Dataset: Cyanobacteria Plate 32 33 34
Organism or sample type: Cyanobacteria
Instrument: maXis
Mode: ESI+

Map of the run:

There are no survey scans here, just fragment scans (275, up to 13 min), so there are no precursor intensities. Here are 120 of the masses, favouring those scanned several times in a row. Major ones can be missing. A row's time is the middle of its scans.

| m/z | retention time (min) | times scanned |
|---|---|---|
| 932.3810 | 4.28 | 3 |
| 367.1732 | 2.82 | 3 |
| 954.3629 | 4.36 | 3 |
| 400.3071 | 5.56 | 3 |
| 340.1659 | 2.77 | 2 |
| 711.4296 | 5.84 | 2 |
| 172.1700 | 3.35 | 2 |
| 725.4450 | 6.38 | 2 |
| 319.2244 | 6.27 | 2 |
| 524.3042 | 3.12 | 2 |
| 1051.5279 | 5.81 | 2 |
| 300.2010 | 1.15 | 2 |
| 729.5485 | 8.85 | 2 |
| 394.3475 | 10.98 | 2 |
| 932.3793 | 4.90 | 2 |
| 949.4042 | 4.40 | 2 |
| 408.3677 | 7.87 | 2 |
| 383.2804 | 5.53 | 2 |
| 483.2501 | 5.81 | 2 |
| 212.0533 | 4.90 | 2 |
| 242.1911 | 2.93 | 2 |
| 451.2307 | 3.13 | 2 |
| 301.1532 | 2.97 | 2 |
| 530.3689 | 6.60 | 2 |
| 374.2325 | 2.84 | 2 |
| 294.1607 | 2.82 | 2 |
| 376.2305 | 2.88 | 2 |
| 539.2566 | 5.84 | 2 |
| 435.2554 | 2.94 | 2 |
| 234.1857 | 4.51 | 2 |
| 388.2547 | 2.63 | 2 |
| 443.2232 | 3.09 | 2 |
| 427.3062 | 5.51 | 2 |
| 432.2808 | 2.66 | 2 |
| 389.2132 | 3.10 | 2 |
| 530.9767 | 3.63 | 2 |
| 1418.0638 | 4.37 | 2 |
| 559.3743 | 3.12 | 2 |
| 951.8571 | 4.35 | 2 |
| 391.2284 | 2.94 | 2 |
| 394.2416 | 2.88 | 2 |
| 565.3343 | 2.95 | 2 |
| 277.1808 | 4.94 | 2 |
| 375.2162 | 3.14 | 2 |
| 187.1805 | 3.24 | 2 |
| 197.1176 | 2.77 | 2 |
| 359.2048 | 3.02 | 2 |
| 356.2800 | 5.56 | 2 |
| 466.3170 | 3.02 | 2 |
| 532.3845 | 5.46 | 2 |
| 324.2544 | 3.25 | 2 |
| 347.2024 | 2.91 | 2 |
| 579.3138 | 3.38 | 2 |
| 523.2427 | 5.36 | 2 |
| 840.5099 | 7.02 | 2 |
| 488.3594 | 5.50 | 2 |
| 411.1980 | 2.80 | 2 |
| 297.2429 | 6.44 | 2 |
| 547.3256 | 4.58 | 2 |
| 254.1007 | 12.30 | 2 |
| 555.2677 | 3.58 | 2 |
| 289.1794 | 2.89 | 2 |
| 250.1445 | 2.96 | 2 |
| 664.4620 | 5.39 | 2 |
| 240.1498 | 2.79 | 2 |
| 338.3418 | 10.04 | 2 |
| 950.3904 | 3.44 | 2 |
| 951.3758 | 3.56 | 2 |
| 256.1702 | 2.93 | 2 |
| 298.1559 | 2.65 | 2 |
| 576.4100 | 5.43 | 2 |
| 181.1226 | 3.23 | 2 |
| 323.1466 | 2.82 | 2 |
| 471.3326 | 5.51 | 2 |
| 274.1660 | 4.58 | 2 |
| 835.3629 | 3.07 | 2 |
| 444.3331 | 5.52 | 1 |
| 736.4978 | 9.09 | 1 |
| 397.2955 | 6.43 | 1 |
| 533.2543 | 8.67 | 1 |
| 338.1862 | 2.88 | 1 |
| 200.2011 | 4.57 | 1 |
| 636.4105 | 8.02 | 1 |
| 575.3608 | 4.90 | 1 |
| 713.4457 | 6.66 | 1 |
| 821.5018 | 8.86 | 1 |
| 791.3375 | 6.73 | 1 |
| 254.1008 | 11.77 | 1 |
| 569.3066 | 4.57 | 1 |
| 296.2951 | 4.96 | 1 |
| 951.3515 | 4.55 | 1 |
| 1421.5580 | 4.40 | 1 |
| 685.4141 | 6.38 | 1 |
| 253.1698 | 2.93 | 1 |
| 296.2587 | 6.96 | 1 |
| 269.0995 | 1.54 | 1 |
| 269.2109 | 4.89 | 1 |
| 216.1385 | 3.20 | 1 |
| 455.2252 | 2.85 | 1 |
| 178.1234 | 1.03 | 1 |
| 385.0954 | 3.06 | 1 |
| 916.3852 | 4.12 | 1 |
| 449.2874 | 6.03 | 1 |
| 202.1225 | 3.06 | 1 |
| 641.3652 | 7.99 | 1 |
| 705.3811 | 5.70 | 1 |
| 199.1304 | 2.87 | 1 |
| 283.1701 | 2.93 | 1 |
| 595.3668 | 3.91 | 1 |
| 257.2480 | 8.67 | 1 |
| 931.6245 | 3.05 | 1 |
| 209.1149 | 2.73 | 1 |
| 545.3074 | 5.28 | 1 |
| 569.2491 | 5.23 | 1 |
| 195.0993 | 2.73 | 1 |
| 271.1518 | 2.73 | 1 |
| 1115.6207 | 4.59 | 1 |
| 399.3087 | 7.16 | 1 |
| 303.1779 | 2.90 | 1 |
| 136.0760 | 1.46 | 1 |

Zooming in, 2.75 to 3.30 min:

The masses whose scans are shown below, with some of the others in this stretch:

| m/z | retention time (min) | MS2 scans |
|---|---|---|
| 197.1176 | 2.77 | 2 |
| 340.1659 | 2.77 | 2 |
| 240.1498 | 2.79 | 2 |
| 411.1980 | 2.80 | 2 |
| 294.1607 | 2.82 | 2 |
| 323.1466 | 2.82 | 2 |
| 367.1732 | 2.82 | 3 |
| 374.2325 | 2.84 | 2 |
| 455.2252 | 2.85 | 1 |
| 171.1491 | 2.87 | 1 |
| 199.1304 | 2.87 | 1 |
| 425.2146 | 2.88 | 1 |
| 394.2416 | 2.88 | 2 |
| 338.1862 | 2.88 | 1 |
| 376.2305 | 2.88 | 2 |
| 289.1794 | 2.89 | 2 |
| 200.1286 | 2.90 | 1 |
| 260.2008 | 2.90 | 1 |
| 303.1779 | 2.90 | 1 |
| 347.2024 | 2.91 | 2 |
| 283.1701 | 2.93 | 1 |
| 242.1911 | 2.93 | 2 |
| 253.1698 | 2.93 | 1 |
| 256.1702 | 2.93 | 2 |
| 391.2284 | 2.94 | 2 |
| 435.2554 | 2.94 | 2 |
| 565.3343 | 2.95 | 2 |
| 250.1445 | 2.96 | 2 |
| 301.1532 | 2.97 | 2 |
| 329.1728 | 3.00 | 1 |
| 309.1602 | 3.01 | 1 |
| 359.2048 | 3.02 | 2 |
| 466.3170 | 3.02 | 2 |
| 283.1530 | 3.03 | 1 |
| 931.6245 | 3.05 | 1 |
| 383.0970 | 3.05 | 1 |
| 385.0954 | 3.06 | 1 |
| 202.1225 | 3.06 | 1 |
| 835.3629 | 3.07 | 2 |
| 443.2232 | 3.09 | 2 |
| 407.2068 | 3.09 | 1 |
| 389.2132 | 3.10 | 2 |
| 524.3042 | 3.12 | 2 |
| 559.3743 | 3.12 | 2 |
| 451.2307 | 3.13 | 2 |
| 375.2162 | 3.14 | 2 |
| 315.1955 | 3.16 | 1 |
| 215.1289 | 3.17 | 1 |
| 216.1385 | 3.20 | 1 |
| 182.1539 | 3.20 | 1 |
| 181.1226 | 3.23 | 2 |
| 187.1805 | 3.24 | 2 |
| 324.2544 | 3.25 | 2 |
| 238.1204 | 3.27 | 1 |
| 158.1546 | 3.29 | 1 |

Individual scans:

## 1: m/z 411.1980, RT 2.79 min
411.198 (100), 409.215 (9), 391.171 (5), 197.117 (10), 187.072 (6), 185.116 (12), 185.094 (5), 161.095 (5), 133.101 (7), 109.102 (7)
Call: By mass alone: 133.101 C10H13+. Formula: undetermined. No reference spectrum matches.

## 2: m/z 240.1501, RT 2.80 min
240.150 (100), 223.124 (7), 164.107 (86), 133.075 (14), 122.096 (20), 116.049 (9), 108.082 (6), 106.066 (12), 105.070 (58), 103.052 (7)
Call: Composition C15H18N3+; not identified further. Estimated probability 1.00. Class: Benzene and substituted derivatives.
Peaks: 240.150 C15H18N3+ (precursor); 223.124 C15H15N2+; 133.075 C8H9N2+; 122.096 C8H12N+; 116.049 C8H6N+; 108.082 C7H10N+; 106.066 C7H8N+; 105.070 C8H9+

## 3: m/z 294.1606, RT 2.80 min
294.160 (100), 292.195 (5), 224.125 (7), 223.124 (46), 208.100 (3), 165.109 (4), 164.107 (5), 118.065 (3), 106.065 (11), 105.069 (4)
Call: C18H20N3O+; most likely C18H19N3O as [M+H]+. No structure assigned. Estimated probability 0.83.
Peaks: 294.160 C18H20N3O+ (precursor); 223.124 C15H15N2+; 164.107 C10H14NO+; 118.065 C8H8N+; 106.065 C7H8N+

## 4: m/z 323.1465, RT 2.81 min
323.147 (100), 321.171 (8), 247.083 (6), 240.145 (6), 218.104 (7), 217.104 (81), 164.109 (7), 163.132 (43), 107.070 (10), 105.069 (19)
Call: By mass alone: 163.132 C8H19O3+, 107.070 C4H11O3+, 105.069 C8H9+. Formula: undetermined. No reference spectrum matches.

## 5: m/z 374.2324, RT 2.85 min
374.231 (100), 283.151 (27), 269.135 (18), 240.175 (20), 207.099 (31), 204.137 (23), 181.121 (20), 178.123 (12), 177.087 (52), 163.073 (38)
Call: Tentative composition C22H32NO4+. Some main peaks are unassigned, so the spectrum may be mixed.

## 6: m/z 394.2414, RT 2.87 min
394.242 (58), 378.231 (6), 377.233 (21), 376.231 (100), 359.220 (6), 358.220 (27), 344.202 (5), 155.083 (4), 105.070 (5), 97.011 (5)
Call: Tentative composition C22H36NO3S+. A better scan would help confirm this. Estimated probability 0.82.
Peaks: 394.242 C22H36NO3S+ (precursor); 376.231 C22H34NO2S+; 358.220 C22H32NOS+; 105.070 C8H9+; 97.011 C5H5S+

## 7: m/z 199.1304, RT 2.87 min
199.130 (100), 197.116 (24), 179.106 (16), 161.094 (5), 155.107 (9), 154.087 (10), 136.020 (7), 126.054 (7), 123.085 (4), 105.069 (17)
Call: By mass alone: 155.107 C9H15O2+. Formula: undetermined. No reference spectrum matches.

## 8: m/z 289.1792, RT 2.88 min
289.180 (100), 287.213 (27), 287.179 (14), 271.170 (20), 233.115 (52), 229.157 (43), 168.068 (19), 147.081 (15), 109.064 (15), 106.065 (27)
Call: Tentative composition C18H25O3+.

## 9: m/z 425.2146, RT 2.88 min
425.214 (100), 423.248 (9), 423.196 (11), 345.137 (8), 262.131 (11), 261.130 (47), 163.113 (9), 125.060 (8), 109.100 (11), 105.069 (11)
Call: By mass alone: 163.113 C11H15O+, 125.060 C7H9O2+, 109.100 C8H13+. Formula: undetermined. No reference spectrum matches.

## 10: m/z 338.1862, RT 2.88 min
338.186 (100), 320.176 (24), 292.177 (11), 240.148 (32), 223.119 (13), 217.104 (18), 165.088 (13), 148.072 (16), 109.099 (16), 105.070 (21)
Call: C20H24N3O2+; most likely C20H23N3O2 as [M+H]+. No structure assigned.

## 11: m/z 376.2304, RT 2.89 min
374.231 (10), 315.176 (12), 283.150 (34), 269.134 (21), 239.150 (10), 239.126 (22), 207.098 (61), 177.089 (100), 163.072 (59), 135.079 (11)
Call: Tentative composition C22H34NO2S+. This ion alone may not settle the call. Some main peaks are unassigned, so the spectrum may be mixed.

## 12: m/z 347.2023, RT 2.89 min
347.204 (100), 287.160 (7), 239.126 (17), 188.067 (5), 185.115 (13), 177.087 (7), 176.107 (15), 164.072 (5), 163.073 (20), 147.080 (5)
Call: Formula: undetermined. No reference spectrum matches.

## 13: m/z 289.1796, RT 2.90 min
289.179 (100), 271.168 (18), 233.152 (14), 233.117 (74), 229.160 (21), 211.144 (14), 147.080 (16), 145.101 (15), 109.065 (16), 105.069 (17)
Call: Composition C18H25O3+; not identified further. Estimated probability 0.99.
Peaks: 289.179 C18H25O3+ (precursor); 271.168 C18H23O2+; 233.152 C15H21O2+; 233.117 C14H17O3+; 229.160 C16H21O+; 147.080 C10H11O+; 145.101 C11H13+; 109.065 C7H9O+; 105.069 C8H9+

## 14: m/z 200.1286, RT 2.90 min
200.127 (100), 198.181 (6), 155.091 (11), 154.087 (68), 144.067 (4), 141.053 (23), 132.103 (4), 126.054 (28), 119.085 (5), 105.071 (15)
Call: C10H18NO3+; most likely C10H17NO3 as [M+H]+. No structure assigned. Estimated probability 0.92.
Peaks: 200.127 C10H18NO3+ (precursor); 154.087 C8H12NO2+; 126.054 C6H8NO2+; 119.085 C9H11+; 105.071 C8H9+

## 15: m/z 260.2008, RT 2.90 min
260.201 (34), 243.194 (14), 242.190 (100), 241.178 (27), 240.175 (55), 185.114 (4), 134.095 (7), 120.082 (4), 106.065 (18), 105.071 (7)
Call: C17H26NO+; most likely C17H25NO as [M+H]+. No structure assigned. Estimated probability 0.90.
Peaks: 260.201 C17H26NO+ (precursor); 242.190 C17H24N+; 120.082 C8H10N+; 106.065 C7H8N+; 105.071 C8H9+

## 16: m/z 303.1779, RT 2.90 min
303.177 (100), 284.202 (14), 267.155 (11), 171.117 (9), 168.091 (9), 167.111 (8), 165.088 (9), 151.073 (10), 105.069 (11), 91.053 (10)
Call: Tentative composition C11H23N6O4+. A better scan would help confirm this.

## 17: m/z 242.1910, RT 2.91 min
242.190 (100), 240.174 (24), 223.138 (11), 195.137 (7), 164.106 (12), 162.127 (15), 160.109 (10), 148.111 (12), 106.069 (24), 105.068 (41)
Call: C17H24N+; most likely C17H23N as [M+H]+. No structure assigned.

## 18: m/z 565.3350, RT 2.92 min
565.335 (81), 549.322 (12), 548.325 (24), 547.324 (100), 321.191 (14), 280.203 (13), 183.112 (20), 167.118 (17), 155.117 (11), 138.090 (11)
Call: Losses from the precursor: H2O to 547.324. Formula: undetermined. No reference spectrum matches.

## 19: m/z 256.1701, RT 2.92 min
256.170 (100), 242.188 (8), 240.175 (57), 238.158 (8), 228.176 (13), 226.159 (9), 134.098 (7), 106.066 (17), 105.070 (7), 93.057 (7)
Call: Composition C17H22NO+; not identified further.

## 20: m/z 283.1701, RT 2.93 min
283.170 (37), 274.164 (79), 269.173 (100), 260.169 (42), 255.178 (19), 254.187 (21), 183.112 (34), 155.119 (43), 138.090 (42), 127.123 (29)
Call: By mass alone: 127.123 C7H15N2+. Formula: undetermined. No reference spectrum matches.

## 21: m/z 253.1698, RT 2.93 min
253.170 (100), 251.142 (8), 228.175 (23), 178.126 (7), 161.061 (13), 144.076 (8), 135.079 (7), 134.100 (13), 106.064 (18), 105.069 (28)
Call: C17H21N2+; most likely C17H20N2 as [M+H]+. No structure assigned.

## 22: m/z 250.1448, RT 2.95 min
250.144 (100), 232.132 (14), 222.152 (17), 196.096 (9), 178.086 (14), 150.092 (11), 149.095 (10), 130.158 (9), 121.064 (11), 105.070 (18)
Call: Tentative composition C14H20NO3+. Estimated probability 0.83.
Peaks: 250.144 C14H20NO3+ (precursor); 232.132 C14H18NO2+; 196.096 C10H14NO3+; 178.086 C10H12NO2+; 150.092 C9H12NO+; 149.095 C10H13O+; 121.064 C8H9O+; 105.070 C8H9+

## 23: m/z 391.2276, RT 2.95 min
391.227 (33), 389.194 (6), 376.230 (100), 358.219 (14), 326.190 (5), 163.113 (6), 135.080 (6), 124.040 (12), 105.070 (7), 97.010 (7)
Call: By mass alone: 163.113 C11H15O+, 124.040 C6H6NO2+, 105.070 C8H9+. Formula: undetermined. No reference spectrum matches.

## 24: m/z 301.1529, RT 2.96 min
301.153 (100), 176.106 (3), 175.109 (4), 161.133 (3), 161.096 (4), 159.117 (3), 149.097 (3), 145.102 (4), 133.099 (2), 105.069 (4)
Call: [M+Na]+ of C15H22N2O3; best candidate, uncertain: santacruzamate A, CCOC(=O)NCCCC(=O)NCCc1ccccc1. This ion alone may not settle the call. Estimated probability 0.64.
Peaks: 301.153 C15H22N2NaO3+ (precursor); 176.106 C11H14NO+; 175.109 C10H16NaO+; 161.133 C12H17+; 161.096 C11H13O+; 159.117 C12H15+; 145.102 C11H13+

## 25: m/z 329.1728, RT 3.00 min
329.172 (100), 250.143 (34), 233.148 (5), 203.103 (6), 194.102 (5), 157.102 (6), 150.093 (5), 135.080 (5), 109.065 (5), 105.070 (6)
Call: Tentative composition C18H26NaO4+. A better scan would help confirm this.

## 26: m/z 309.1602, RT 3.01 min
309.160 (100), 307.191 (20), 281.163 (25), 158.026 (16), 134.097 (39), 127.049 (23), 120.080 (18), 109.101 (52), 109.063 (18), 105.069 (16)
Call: C19H21N2O2+; most likely C19H20N2O2 as [M+H]+. No structure assigned. Estimated probability 0.73.
Peaks: 309.160 C19H21N2O2+ (precursor); 281.163 C18H21N2O+; 134.097 C9H12N+; 127.049 C5H7N2O2+; 120.080 C8H10N+; 109.101 C8H13+; 105.069 C8H9+

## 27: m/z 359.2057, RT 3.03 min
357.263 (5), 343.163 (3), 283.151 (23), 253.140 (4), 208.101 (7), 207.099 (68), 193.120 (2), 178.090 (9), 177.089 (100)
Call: Composition C14H27N6O5+; not identified further. Estimated probability 0.97. Class: Organonitrogen compounds.
Peaks: 283.151 C11H19N6O3+; 207.099 C10H13N3O2+•; 177.089 C7H9N6+

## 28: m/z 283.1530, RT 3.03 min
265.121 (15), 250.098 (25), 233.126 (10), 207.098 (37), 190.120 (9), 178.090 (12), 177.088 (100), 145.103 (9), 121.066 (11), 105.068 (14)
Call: Tentative composition C13H24NaO5+. This ion alone may not settle the call. Estimated probability 0.54.
Peaks: 207.098 C10H16NaO3+; 177.088 C9H14NaO2+

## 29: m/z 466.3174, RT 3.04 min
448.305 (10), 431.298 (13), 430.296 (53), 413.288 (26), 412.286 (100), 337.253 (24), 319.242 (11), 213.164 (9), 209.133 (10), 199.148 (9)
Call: C26H43NO6, seen as [M+H]+. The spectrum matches glycocholic acid, CC(CCC(=O)NCC(=O)O)C1CCC2C3C(O)CC4CC(O)CCC4(C)C3CC(O)C12C (MSI level 2). (Lipids and lipid-like molecules / Steroids and steroid derivatives).
Peaks: 448.305 C26H42NO5+; 430.296 C26H40NO4+; 412.286 C26H38NO3+; 337.253 C24H33O+; 319.242 C24H31+; 213.164 C16H21+; 209.133 C16H17+; 199.148 C15H19+

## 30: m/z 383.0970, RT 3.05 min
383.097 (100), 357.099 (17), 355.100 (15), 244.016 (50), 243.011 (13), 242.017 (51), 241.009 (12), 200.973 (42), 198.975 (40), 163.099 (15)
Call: C17H24BrN2O3+; most likely C17H23BrN2O3 as [M+H]+. No structure assigned. Estimated probability 0.97. Class: Carboxylic acids and derivatives.
Peaks: 383.097 C17H24BrN2O3+ (precursor); 355.100 C16H24BrN2O2+; 242.017 C10H13BrNO+; 241.009 C10H12BrNO+•; 198.975 C8H8BrO+; 163.099 C10H13NO+•

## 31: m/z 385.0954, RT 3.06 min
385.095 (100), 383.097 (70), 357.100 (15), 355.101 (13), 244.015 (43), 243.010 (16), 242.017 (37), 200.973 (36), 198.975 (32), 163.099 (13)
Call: Losses from the precursor: CO to 357.100. Formula: undetermined. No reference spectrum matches.

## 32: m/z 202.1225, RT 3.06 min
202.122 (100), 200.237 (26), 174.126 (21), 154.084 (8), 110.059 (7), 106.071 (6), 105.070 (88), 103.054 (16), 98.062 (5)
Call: Composition C13H16NO+; not identified further. Estimated probability 1.00.
Peaks: 202.122 C13H16NO+ (precursor); 110.059 C6H8NO+; 105.070 C8H9+; 103.054 C8H7+

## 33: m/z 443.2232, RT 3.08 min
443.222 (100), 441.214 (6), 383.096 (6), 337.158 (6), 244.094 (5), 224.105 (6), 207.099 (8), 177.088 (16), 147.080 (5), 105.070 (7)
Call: By mass alone: 105.070 C8H9+. Formula: undetermined. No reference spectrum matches.

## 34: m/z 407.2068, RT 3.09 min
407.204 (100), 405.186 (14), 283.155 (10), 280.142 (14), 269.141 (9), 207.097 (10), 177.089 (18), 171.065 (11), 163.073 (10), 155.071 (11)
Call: Formula: undetermined. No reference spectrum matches.

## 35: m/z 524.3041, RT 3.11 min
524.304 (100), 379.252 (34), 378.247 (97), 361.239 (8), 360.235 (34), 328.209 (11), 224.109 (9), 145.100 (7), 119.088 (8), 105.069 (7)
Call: Tentative composition C28H46NO6S+. Estimated probability 0.68.
Peaks: 524.304 C28H46NO6S+ (precursor); 378.247 C22H36NO2S+; 360.235 C22H34NOS+; 328.209 C21H30NS+; 224.109 C12H18NOS+; 119.088 C6H15S+; 105.069 C8H9+

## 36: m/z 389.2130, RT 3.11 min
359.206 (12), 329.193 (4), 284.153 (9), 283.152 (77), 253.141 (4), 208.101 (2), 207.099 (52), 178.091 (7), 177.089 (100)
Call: C15H29N6O6+; most likely C15H28N6O6 as [M+H]+. No structure assigned. Estimated probability 0.85.
Possible structures for C15H28N6O6 [M+H]+ (probability): COCN(COC)c1nc(N(COC)COC)nc(N2COC(C)OC2)n1 (0.10); COCN(COC)c1nc(N(COC)COC)nc(N(COC)C(C)=O)n1 (in silico) (0.03); not listed (0.87)
Peaks: 359.206 C14H27N6O5+; 283.152 C11H19N6O3+; 207.099 C8H11N6O+; 177.089 C7H9N6+

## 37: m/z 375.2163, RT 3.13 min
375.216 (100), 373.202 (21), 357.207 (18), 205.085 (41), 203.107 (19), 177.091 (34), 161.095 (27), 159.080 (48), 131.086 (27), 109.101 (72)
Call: C22H31O5+; most likely C22H30O5 as [M+H]+. No structure assigned. Estimated probability 0.83.
Peaks: 375.216 C22H31O5+ (precursor); 357.207 C22H29O4+; 205.085 C12H13O3+; 203.107 C13H15O2+; 177.091 C11H13O2+; 161.095 C11H13O+; 159.080 C11H11O+; 131.086 C10H11+; 109.101 C8H13+

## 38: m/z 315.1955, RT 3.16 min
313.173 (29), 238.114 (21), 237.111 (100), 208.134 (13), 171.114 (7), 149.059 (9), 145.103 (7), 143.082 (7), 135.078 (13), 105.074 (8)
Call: Tentative composition C20H27O3+. Some main peaks are unassigned, so the spectrum may be mixed.

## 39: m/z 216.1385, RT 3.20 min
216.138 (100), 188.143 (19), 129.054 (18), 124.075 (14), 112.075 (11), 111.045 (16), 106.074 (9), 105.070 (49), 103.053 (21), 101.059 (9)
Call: Composition C14H18NO+; not identified further. This ion alone may not settle the call. Estimated probability 0.97.
Peaks: 216.138 C14H18NO+ (precursor); 188.143 C13H18N+; 124.075 C7H10NO+; 112.075 C6H10NO+; 105.070 C8H9+

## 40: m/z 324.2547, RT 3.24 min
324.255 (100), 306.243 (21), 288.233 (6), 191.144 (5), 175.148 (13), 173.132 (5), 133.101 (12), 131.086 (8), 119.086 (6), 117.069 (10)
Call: C19H34NO3+; most likely C19H33NO3 as [M+H]+. No structure assigned. Estimated probability 0.88.
Peaks: 324.255 C19H34NO3+ (precursor); 306.243 C19H32NO2+; 288.233 C19H30NO+; 191.144 C13H19O+; 175.148 C13H19+; 173.132 C13H17+; 133.101 C10H13+; 131.086 C10H11+; 119.086 C9H11+; 117.069 C9H9+

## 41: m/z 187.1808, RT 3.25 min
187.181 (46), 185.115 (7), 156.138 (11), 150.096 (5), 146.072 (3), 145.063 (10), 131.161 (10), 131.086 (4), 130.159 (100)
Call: C10H23N2O+; most likely C10H22N2O as [M+H]+. No structure assigned. Estimated probability 0.96. Class: Organic carbonic acids and derivatives.
Possible structures for C10H22N2O [M+H]+ (probability): 1,1-dibutyl-3-methylurea, CCCCN(CCCC)C(=O)NC (0.14); not listed (0.86)
Peaks: 187.181 C10H23N2O+ (precursor); 156.138 C9H18NO+; 130.159 C8H20N+

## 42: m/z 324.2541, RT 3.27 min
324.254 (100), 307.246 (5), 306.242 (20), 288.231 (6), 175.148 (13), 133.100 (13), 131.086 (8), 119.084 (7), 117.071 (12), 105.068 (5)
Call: C19H34NO3+; most likely C19H33NO3 as [M+H]+. No structure assigned. Estimated probability 0.87.
Peaks: 324.254 C19H34NO3+ (precursor); 306.242 C19H32NO2+; 288.231 C19H30NO+; 175.148 C13H19+; 133.100 C10H13+; 131.086 C10H11+; 117.071 C9H9+

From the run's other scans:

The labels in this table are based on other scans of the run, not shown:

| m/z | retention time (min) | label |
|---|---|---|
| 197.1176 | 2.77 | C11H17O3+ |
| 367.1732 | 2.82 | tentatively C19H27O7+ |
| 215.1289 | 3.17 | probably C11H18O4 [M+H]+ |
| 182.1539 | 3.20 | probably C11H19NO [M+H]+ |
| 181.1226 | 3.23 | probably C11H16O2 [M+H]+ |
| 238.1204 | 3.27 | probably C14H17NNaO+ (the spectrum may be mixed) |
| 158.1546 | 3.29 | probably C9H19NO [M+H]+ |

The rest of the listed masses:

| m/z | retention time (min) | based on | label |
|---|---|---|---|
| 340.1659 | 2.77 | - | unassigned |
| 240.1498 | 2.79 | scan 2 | C15H18N3+ |
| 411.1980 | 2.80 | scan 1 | unassigned |
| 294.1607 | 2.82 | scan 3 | probably C18H19N3O [M+H]+ |
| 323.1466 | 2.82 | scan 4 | unassigned |
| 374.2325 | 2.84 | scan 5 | tentatively C22H32NO4+ (the spectrum may be mixed) |
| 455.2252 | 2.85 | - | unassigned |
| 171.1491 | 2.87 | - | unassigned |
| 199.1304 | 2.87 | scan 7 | unassigned |
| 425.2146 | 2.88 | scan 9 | unassigned |
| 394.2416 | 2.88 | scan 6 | tentatively C22H36NO3S+ |
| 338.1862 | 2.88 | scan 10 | probably C20H23N3O2 [M+H]+ |
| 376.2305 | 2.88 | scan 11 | tentatively C22H34NO2S+ (the spectrum may be mixed) |
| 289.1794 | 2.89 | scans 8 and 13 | tentatively C18H25O3+ |
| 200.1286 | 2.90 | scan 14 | probably C10H17NO3 [M+H]+ |
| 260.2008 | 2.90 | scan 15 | probably C17H25NO [M+H]+ |
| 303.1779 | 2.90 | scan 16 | tentatively C11H23N6O4+ |
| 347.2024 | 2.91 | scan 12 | unassigned |
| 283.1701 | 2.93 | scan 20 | unassigned |
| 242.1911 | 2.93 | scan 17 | probably C17H23N [M+H]+ |
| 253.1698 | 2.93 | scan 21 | probably C17H20N2 [M+H]+ |
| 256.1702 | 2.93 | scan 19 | probably C17H22NO+ |
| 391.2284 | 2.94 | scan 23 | unassigned |
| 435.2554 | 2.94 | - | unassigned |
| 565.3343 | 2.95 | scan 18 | unassigned |
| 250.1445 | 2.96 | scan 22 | tentatively C14H20NO3+ |
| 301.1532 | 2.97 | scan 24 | tentatively santacruzamate A, C15H22N2O3 [M+Na]+ |
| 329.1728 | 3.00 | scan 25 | tentatively C18H26NaO4+ |
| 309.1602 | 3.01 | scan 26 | probably C19H20N2O2 [M+H]+ |
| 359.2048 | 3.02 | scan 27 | C14H27N6O5+ |
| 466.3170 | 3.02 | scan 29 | putatively glycocholic acid, C26H43NO6 [M+H]+ |
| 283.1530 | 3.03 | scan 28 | tentatively C13H24NaO5+ |
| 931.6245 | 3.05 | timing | probably [2M+H]+ of the molecule that gives 466.3170 (putatively glycocholic acid) |
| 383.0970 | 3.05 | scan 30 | probably C17H23BrN2O3 [M+H]+ |
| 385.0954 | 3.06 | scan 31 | unassigned |
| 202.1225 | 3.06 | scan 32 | C13H16NO+ |
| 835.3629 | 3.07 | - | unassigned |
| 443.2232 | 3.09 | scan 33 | unassigned |
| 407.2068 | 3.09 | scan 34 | unassigned |
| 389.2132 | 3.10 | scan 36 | probably C15H28N6O6 [M+H]+ |
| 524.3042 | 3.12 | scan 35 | tentatively C28H46NO6S+ |
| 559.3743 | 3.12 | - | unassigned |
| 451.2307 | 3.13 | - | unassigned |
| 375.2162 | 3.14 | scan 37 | probably C22H30O5 [M+H]+ |
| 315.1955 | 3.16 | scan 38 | tentatively C20H27O3+ (the spectrum may be mixed) |
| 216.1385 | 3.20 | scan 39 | probably C14H18NO+ |
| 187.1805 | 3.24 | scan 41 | probably C10H22N2O [M+H]+ |
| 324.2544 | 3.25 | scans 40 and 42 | probably C19H33NO3 [M+H]+ |

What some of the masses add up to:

- At 3.02 min, 2 masses probably come from one molecule, putatively glycocholic acid (C26H43NO6): 466.3170 [M+H]+ and 931.6245 [2M+H]+.